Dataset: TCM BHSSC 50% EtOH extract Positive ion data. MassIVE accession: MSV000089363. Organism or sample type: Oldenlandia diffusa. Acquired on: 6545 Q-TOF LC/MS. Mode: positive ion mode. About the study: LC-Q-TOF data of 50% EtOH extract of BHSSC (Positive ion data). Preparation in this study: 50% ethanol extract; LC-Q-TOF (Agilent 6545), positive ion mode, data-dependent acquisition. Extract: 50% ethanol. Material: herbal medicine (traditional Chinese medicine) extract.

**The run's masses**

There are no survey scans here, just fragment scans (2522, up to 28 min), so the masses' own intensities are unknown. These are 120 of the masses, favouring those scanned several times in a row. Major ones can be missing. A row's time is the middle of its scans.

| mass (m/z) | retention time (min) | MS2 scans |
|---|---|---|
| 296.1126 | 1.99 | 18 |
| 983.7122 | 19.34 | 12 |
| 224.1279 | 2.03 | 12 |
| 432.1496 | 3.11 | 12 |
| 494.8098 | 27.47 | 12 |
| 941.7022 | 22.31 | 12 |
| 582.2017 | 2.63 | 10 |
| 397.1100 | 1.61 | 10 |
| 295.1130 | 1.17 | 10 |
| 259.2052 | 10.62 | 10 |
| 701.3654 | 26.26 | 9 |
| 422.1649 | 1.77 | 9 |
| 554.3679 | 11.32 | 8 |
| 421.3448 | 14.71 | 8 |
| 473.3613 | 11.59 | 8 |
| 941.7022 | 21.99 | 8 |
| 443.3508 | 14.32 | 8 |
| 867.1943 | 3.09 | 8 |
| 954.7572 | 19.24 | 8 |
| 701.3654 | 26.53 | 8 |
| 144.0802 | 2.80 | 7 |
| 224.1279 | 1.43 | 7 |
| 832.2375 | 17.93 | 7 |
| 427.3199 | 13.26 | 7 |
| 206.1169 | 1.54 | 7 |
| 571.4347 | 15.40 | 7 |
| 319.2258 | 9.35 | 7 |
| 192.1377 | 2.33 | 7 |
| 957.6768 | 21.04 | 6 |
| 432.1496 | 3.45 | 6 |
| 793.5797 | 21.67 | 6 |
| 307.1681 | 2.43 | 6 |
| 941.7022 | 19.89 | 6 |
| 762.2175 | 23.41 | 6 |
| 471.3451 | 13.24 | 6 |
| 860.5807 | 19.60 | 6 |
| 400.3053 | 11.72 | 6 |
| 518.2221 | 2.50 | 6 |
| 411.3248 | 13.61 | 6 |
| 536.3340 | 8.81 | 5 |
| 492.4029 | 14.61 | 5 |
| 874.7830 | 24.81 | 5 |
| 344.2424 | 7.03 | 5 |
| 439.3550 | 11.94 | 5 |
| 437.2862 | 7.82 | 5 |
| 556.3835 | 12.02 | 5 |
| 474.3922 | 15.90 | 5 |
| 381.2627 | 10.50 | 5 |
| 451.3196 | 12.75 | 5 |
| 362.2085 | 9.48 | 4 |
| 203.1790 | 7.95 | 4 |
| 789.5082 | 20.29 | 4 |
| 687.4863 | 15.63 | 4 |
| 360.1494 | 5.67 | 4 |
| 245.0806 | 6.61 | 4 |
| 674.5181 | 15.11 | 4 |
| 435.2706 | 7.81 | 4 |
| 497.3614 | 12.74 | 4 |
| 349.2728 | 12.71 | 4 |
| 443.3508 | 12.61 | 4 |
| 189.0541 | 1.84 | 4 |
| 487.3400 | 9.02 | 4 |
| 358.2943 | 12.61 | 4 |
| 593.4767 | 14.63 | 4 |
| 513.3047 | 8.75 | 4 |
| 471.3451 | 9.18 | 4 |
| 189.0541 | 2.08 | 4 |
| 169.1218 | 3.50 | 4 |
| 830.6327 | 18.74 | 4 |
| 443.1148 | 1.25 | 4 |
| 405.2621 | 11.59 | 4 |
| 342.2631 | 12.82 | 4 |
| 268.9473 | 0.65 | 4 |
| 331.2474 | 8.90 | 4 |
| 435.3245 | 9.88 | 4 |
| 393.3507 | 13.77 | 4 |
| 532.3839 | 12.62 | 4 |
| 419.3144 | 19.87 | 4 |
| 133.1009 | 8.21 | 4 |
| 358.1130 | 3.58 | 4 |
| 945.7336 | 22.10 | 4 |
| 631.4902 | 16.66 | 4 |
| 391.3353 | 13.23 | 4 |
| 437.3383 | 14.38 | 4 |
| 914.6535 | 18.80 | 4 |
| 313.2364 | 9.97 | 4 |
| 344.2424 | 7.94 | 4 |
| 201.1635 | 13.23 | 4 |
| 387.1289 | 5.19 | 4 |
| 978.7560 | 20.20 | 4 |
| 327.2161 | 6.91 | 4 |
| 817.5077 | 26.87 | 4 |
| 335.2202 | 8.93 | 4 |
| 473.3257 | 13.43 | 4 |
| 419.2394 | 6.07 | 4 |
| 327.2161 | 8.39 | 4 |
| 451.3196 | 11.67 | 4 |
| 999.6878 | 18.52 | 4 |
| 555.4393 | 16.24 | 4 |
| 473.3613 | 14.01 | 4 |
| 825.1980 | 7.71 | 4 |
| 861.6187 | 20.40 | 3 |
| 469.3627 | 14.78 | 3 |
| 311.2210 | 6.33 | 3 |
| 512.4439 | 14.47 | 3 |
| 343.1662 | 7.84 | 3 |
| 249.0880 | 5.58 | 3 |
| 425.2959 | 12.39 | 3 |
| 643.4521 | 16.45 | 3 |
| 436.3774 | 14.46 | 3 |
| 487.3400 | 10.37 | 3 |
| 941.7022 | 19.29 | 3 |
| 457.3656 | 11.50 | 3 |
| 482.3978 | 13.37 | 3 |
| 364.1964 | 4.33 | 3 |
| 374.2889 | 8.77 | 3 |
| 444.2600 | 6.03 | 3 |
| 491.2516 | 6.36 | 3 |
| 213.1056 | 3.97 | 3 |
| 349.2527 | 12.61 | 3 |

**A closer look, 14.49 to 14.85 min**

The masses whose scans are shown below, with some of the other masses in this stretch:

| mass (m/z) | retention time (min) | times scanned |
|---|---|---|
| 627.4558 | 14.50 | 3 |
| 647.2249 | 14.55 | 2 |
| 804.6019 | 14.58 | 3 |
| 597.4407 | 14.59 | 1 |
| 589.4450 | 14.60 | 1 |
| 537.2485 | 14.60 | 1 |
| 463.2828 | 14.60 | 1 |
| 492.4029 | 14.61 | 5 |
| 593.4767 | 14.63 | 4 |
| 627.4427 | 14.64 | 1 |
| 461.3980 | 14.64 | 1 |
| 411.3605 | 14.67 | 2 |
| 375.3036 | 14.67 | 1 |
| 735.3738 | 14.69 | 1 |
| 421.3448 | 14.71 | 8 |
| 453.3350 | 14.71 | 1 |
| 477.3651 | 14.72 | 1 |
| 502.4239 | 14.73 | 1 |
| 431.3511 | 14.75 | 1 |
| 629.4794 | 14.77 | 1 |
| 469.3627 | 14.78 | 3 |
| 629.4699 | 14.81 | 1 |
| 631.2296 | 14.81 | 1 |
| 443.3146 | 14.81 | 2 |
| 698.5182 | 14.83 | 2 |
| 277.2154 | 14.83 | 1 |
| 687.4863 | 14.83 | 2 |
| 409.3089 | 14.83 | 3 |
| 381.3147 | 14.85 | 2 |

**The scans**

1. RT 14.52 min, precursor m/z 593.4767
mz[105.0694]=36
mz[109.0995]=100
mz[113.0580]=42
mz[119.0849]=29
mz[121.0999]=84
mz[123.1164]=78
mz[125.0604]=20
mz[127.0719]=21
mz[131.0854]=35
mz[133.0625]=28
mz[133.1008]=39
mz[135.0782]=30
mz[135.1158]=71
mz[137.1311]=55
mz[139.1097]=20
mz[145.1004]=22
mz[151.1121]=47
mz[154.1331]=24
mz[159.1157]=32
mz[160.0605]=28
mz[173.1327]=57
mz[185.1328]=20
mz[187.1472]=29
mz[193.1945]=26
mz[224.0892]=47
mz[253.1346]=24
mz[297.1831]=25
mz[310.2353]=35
Low-mass fragments fit 173.1327 C13H17+, 151.1121 C10H15O+, 131.0854 C10H11+, 125.0604 C7H9O2+, 123.1164 C9H15+, 119.0849 C9H11+, 105.0694 C8H9+.

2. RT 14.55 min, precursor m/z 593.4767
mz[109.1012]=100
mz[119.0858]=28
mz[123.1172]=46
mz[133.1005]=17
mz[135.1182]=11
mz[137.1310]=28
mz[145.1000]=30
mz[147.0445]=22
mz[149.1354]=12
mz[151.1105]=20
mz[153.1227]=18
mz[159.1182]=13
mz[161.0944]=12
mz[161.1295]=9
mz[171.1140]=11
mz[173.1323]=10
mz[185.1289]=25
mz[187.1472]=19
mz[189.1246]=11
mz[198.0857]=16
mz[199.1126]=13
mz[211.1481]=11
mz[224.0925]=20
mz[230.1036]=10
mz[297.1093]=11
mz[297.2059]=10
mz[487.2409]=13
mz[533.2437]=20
Best ion formula, uncertain: C36H65O6+.
Peak assignments:
- 109.1012: C8H13+
- 119.0858: C9H11+
- 123.1172: C9H15+
- 137.1310: C10H17+
- 145.1000: C11H13+
- 147.0445: C9H7O2+
- 151.1105: C10H15O+
- 161.0944: C11H13O+
- 173.1323: C13H17+
- 187.1472: C14H19+
- 199.1126: C14H15O+
- 211.1481: C16H19+
- 297.2059: C17H29O4+

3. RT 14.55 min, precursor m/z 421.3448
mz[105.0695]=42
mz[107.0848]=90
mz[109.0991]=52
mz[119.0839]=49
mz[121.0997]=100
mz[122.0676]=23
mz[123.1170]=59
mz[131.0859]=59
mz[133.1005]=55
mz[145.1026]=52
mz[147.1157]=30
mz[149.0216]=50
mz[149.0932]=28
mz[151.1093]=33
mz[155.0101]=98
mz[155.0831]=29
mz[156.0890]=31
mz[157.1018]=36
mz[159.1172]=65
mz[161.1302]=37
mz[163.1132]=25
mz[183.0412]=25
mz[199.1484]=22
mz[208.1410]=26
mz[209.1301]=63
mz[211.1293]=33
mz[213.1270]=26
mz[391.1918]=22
Best ion formula, uncertain: C30H45O+. Another ion of the same compound would help confirm this.
Peak assignments:
- 105.0695: C8H9+
- 107.0848: C8H11+
- 119.0839: C9H11+
- 123.1170: C9H15+
- 131.0859: C10H11+
- 147.1157: C11H15+
- 157.1018: C12H13+
- 159.1172: C12H15+
- 199.1484: C15H19+
- 209.1301: C16H17+
- 213.1270: C15H17O+

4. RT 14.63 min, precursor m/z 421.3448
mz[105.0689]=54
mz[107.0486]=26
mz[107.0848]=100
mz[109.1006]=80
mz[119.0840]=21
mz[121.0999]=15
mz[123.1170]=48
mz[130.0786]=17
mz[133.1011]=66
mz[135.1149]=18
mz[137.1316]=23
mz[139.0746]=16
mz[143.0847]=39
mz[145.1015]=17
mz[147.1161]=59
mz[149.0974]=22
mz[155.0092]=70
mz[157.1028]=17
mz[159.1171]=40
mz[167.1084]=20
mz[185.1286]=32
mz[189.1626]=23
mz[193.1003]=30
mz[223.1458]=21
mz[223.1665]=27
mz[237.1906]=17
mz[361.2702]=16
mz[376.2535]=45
Best ion formula, uncertain: C30H45O+. Another ion of the same compound would help confirm this.
Peak assignments:
- 105.0689: C8H9+
- 107.0486: C7H7O+
- 107.0848: C8H11+
- 109.1006: C8H13+
- 119.0840: C9H11+
- 123.1170: C9H15+
- 137.1316: C10H17+
- 143.0847: C11H11+
- 145.1015: C11H13+
- 147.1161: C11H15+
- 159.1171: C12H15+
- 189.1626: C14H21+
- 193.1003: C15H13+
- 223.1458: C17H19+

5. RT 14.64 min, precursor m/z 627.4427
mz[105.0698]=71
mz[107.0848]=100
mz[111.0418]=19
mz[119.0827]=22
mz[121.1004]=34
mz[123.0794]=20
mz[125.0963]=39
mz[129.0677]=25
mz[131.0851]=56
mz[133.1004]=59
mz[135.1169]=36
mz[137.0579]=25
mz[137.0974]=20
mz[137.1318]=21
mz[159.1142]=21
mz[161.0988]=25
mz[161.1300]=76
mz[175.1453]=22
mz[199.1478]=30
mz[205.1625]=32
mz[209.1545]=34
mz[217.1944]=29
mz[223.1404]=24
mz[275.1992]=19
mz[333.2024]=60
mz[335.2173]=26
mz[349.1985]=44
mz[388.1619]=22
Low-mass fragments fit 137.1318 C10H17+, 135.1169 C10H15+, 131.0851 C10H11+, 105.0698 C8H9+.

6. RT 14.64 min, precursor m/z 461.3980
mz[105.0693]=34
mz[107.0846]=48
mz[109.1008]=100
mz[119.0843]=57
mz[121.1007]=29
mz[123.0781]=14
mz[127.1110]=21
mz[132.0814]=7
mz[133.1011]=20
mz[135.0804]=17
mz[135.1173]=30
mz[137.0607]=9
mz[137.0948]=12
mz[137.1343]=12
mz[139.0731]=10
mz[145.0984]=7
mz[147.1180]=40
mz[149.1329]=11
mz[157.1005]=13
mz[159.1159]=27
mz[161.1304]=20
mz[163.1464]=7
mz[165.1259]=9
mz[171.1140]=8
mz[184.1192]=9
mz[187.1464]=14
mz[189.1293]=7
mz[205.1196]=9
C30H53O3+; most likely C30H52O3 as [M+H]+. No structure assigned.
Peak assignments:
- 105.0693: C8H9+
- 107.0846: C8H11+
- 109.1008: C8H13+
- 119.0843: C9H11+
- 127.1110: C8H15O+
- 135.0804: C9H11O+
- 135.1173: C10H15+
- 137.0948: C9H13O+
- 149.1329: C11H17+
- 157.1005: C12H13+
- 159.1159: C12H15+
- 161.1304: C12H17+
- 163.1464: C12H19+
- 165.1259: C11H17O+
- 187.1464: C14H19+

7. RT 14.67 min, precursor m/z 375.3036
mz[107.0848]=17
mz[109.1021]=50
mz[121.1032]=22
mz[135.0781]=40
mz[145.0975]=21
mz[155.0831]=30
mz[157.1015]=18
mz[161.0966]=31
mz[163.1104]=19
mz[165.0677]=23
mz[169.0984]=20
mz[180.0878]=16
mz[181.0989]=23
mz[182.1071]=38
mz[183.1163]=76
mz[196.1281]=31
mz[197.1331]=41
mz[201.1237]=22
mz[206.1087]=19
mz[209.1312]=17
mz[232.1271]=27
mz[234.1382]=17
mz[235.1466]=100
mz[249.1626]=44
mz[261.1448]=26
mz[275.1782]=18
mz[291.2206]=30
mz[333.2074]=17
Low-mass fragments fit 157.1015 C12H13+, 109.1021 C8H13+. Ranked ion formulas (unconfirmed): C20H43N2O2S+, score 0.08.

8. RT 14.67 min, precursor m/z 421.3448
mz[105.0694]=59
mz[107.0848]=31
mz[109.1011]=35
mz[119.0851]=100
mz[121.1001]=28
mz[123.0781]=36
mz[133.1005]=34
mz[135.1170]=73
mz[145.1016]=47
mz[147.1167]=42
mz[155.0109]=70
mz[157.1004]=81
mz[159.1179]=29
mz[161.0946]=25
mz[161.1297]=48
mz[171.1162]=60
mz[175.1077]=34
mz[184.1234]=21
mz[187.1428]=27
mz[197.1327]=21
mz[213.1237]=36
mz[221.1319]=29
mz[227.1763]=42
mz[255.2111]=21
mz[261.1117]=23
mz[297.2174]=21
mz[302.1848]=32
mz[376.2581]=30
Best ion formula, uncertain: C30H45O+. Another ion of the same compound would help confirm this.
Peak assignments:
- 105.0694: C8H9+
- 107.0848: C8H11+
- 109.1011: C8H13+
- 119.0851: C9H11+
- 135.1170: C10H15+
- 145.1016: C11H13+
- 147.1167: C11H15+
- 157.1004: C12H13+
- 161.0946: C11H13O+
- 171.1162: C13H15+
- 197.1327: C15H17+
- 221.1319: C17H17+
- 255.2111: C19H27+

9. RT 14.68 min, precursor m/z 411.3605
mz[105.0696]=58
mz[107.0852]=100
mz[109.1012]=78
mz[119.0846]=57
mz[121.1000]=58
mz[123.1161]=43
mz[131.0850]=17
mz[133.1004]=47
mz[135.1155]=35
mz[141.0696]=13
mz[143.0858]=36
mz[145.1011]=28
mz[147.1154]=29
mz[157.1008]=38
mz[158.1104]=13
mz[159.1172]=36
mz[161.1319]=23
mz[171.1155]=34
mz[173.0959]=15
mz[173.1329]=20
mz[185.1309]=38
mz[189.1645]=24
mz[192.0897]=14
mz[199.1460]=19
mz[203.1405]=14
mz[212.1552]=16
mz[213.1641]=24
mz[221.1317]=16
Best ion formula, uncertain: C29H47O+.
Peak assignments:
- 105.0696: C8H9+
- 107.0852: C8H11+
- 109.1012: C8H13+
- 119.0846: C9H11+
- 123.1161: C9H15+
- 131.0850: C10H11+
- 135.1155: C10H15+
- 141.0696: C11H9+
- 143.0858: C11H11+
- 145.1011: C11H13+
- 147.1154: C11H15+
- 157.1008: C12H13+
- 159.1172: C12H15+
- 161.1319: C12H17+
- 171.1155: C13H15+
- 173.0959: C12H13O+
- 173.1329: C13H17+
- 185.1309: C14H17+
- 189.1645: C14H21+
- 199.1460: C15H19+
- 213.1641: C16H21+

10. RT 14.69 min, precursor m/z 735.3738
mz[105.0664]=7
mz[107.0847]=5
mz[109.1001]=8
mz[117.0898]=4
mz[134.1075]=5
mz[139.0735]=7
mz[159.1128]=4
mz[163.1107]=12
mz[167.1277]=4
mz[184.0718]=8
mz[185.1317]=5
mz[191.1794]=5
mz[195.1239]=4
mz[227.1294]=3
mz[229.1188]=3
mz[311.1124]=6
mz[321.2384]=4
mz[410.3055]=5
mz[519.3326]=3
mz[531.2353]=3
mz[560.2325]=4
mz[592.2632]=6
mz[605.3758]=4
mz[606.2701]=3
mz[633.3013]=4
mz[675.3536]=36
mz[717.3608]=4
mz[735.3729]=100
Losses from the precursor: H2O to 717.3608, C2H4O2 to 675.3536. Ranked ion formulas (unconfirmed): C43H51N4O7+, score 0.12.

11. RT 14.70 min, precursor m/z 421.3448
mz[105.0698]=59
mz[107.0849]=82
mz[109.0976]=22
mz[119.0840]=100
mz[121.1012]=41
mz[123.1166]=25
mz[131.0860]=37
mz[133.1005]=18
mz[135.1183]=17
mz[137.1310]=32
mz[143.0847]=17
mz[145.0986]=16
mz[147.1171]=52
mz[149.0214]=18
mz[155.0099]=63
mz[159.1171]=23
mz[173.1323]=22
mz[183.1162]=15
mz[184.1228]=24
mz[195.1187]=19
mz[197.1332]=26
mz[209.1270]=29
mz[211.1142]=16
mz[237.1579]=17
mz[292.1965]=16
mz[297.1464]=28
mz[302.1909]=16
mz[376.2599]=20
Low-mass fragments fit 173.1323 C13H17+, 159.1171 C12H15+, 147.1171 C11H15+, 131.0860 C10H11+, 123.1166 C9H15+, 107.0849 C8H11+, 105.0698 C8H9+.

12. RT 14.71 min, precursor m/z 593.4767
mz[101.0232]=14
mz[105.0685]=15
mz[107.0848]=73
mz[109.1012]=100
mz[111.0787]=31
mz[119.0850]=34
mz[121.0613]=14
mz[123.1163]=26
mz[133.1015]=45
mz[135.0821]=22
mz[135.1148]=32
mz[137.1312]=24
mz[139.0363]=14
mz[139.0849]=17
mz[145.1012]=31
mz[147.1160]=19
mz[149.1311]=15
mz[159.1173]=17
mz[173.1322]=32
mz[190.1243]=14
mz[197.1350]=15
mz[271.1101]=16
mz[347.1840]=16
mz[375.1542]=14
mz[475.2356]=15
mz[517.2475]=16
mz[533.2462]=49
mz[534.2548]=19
Low-mass fragments fit 173.1322 C13H17+, 159.1173 C12H15+, 145.1012 C11H13+, 123.1163 C9H15+, 119.0850 C9H11+, 109.1012 C8H13+, 101.0232 C4H5O3+.

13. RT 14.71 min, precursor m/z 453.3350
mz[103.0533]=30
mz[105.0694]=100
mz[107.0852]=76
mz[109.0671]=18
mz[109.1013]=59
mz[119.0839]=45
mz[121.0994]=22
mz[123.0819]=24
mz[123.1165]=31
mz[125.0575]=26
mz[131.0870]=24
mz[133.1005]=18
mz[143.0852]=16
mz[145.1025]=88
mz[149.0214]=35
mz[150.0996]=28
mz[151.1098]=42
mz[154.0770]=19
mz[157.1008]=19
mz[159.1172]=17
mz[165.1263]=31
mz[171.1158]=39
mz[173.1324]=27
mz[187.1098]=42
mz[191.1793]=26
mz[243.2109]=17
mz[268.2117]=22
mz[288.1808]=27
Best ion formula, uncertain: C28H46NaO3+. Another ion of the same compound would help confirm this.
Peak assignments:
- 103.0533: C8H7+
- 105.0694: C8H9+
- 107.0852: C8H11+
- 109.1013: C8H13+
- 123.1165: C9H15+
- 125.0575: C5H10NaO2+
- 143.0852: C11H11+
- 157.1008: C12H13+
- 159.1172: C12H15+
- 165.1263: C11H17O+
- 171.1158: C13H15+
- 173.1324: C13H17+
- 191.1793: C14H23+
- 243.2109: C18H27+

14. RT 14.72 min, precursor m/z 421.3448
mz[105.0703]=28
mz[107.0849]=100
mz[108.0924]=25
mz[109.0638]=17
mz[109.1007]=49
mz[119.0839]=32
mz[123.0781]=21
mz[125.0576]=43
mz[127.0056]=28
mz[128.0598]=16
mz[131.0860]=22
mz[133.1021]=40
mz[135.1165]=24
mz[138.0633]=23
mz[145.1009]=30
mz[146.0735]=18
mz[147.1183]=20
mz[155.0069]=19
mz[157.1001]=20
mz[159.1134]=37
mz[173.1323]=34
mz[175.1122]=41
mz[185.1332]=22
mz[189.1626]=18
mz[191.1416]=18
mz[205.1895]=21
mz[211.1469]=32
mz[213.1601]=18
Low-mass fragments fit 173.1323 C13H17+, 145.1009 C11H13+, 135.1165 C10H15+, 131.0860 C10H11+, 109.1007 C8H13+, 105.0703 C8H9+.

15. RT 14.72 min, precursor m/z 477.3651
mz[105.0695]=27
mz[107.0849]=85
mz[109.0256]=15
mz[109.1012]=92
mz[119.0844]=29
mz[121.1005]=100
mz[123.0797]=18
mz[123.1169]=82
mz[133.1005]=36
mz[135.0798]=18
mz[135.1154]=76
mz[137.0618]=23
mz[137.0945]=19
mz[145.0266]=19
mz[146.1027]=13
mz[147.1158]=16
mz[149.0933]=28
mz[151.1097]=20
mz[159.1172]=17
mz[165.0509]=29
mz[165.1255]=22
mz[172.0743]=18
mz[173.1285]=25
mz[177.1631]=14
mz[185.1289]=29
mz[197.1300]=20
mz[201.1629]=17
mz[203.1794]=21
Low-mass fragments fit 159.1172 C12H15+, 123.1169 C9H15+, 109.1012 C8H13+, 105.0695 C8H9+.

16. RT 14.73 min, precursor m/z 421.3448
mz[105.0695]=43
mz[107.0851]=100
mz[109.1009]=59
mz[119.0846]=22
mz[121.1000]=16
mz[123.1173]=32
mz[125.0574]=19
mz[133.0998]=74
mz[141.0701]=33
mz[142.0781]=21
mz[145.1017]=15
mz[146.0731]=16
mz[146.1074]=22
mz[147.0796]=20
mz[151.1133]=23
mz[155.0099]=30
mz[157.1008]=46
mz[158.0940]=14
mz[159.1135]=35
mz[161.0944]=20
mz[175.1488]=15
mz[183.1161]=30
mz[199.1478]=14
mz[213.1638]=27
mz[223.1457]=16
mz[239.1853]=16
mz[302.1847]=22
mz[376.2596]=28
Ranked ion formulas (unconfirmed): C30H45O+, score 0.58. Assuming C30H45O+: assigned product ions: 223.1457 C17H19+, 213.1638 C16H21+, 199.1478 C15H19+, 183.1161 C14H15+, 175.1488 C13H19+, 161.0944 C11H13O+, 157.1008 C12H13+, 147.0796 C10H11O+, 145.1017 C11H13+, 141.0701 C11H9+, 123.1173 C9H15+, 119.0846 C9H11+, 109.1009 C8H13+, 107.0851 C8H11+, 105.0695 C8H9+.

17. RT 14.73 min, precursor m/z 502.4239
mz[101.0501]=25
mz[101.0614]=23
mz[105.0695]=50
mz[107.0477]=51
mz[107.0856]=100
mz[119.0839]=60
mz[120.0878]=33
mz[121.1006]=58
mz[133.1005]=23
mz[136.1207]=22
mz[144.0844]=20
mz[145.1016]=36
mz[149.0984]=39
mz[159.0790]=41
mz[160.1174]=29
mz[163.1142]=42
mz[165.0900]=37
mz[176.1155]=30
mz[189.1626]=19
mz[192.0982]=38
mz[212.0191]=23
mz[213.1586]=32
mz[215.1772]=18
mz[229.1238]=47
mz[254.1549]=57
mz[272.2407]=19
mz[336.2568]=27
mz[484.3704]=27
Best ion formula, uncertain: C32H56NO3+.
Peak assignments:
- 105.0695: C8H9+
- 107.0477: C7H7O+
- 107.0856: C8H11+
- 119.0839: C9H11+
- 145.1016: C11H13+
- 159.0790: C11H11O+
- 165.0900: C10H13O2+
- 189.1626: C14H21+
- 215.1772: C16H23+
- 254.1549: C17H20NO+

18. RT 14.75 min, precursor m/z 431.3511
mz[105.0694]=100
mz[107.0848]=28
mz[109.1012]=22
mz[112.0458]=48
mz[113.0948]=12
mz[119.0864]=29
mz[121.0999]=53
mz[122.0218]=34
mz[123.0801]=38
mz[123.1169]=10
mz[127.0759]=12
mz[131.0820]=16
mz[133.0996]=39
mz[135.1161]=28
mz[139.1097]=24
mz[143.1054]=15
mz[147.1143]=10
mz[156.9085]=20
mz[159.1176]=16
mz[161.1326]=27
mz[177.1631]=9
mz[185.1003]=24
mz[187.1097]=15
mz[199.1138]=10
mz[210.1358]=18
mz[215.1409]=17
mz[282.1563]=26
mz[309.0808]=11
Best ion formula, uncertain: C28H47O3+.
Peak assignments:
- 105.0694: C8H9+
- 107.0848: C8H11+
- 109.1012: C8H13+
- 113.0948: C7H13O+
- 119.0864: C9H11+
- 123.0801: C8H11O+
- 123.1169: C9H15+
- 127.0759: C7H11O2+
- 135.1161: C10H15+
- 143.1054: C8H15O2+
- 159.1176: C12H15+
- 161.1326: C12H17+
- 177.1631: C13H21+
- 187.1097: C13H15O+
- 215.1409: C15H19O+

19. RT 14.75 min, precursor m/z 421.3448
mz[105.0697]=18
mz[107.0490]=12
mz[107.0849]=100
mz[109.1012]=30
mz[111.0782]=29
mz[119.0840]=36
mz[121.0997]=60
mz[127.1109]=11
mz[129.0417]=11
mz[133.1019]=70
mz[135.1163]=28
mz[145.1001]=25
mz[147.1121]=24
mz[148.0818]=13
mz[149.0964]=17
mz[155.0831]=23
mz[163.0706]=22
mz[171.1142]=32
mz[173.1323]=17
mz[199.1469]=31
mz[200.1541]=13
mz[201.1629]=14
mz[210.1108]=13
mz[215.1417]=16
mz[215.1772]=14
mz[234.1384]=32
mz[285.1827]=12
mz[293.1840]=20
Best ion formula, uncertain: C30H45O+. Another ion of the same compound would help confirm this.
Peak assignments:
- 105.0697: C8H9+
- 107.0490: C7H7O+
- 107.0849: C8H11+
- 109.1012: C8H13+
- 119.0840: C9H11+
- 127.1109: C8H15O+
- 135.1163: C10H15+
- 145.1001: C11H13+
- 149.0964: C10H13O+
- 173.1323: C13H17+
- 199.1469: C15H19+
- 201.1629: C15H21+
- 215.1417: C15H19O+
- 215.1772: C16H23+

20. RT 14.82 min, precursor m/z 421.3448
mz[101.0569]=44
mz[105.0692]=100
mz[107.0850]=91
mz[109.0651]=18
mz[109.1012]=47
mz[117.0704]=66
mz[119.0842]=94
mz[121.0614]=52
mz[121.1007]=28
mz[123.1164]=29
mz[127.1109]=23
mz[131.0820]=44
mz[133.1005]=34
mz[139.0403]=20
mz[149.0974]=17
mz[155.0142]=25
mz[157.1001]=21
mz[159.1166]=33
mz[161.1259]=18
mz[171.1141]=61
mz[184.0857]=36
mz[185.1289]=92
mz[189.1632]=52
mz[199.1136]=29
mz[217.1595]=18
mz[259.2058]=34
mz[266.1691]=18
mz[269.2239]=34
Best ion formula, uncertain: C30H45O+. Another ion of the same compound would help confirm this.
Peak assignments:
- 105.0692: C8H9+
- 107.0850: C8H11+
- 109.0651: C7H9O+
- 109.1012: C8H13+
- 117.0704: C9H9+
- 119.0842: C9H11+
- 123.1164: C9H15+
- 127.1109: C8H15O+
- 157.1001: C12H13+
- 159.1166: C12H15+
- 189.1632: C14H21+
- 217.1595: C15H21O+
- 259.2058: C18H27O+
- 269.2239: C20H29+

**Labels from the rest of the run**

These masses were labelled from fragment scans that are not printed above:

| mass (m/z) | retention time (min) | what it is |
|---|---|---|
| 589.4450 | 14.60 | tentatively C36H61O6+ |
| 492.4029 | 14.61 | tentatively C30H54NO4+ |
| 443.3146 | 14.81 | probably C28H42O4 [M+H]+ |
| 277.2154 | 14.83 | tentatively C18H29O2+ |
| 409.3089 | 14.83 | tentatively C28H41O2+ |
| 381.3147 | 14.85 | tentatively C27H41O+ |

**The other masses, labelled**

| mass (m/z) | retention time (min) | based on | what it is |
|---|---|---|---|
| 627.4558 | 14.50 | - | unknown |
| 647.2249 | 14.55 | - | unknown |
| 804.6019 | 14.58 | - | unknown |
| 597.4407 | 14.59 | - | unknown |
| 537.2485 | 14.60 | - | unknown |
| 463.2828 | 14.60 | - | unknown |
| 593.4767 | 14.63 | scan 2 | tentatively C36H65O6+ |
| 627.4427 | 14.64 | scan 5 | unknown |
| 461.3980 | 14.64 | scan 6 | probably C30H52O3 [M+H]+ |
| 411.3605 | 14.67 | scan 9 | tentatively C29H47O+ |
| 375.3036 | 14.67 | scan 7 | unknown |
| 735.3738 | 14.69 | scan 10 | unknown |
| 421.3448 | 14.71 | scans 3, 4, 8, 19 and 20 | tentatively C30H45O+ |
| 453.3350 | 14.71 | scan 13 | tentatively C28H46NaO3+ |
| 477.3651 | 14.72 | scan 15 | unknown |
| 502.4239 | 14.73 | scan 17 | tentatively C32H56NO3+ |
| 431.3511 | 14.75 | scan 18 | tentatively C28H47O3+ |
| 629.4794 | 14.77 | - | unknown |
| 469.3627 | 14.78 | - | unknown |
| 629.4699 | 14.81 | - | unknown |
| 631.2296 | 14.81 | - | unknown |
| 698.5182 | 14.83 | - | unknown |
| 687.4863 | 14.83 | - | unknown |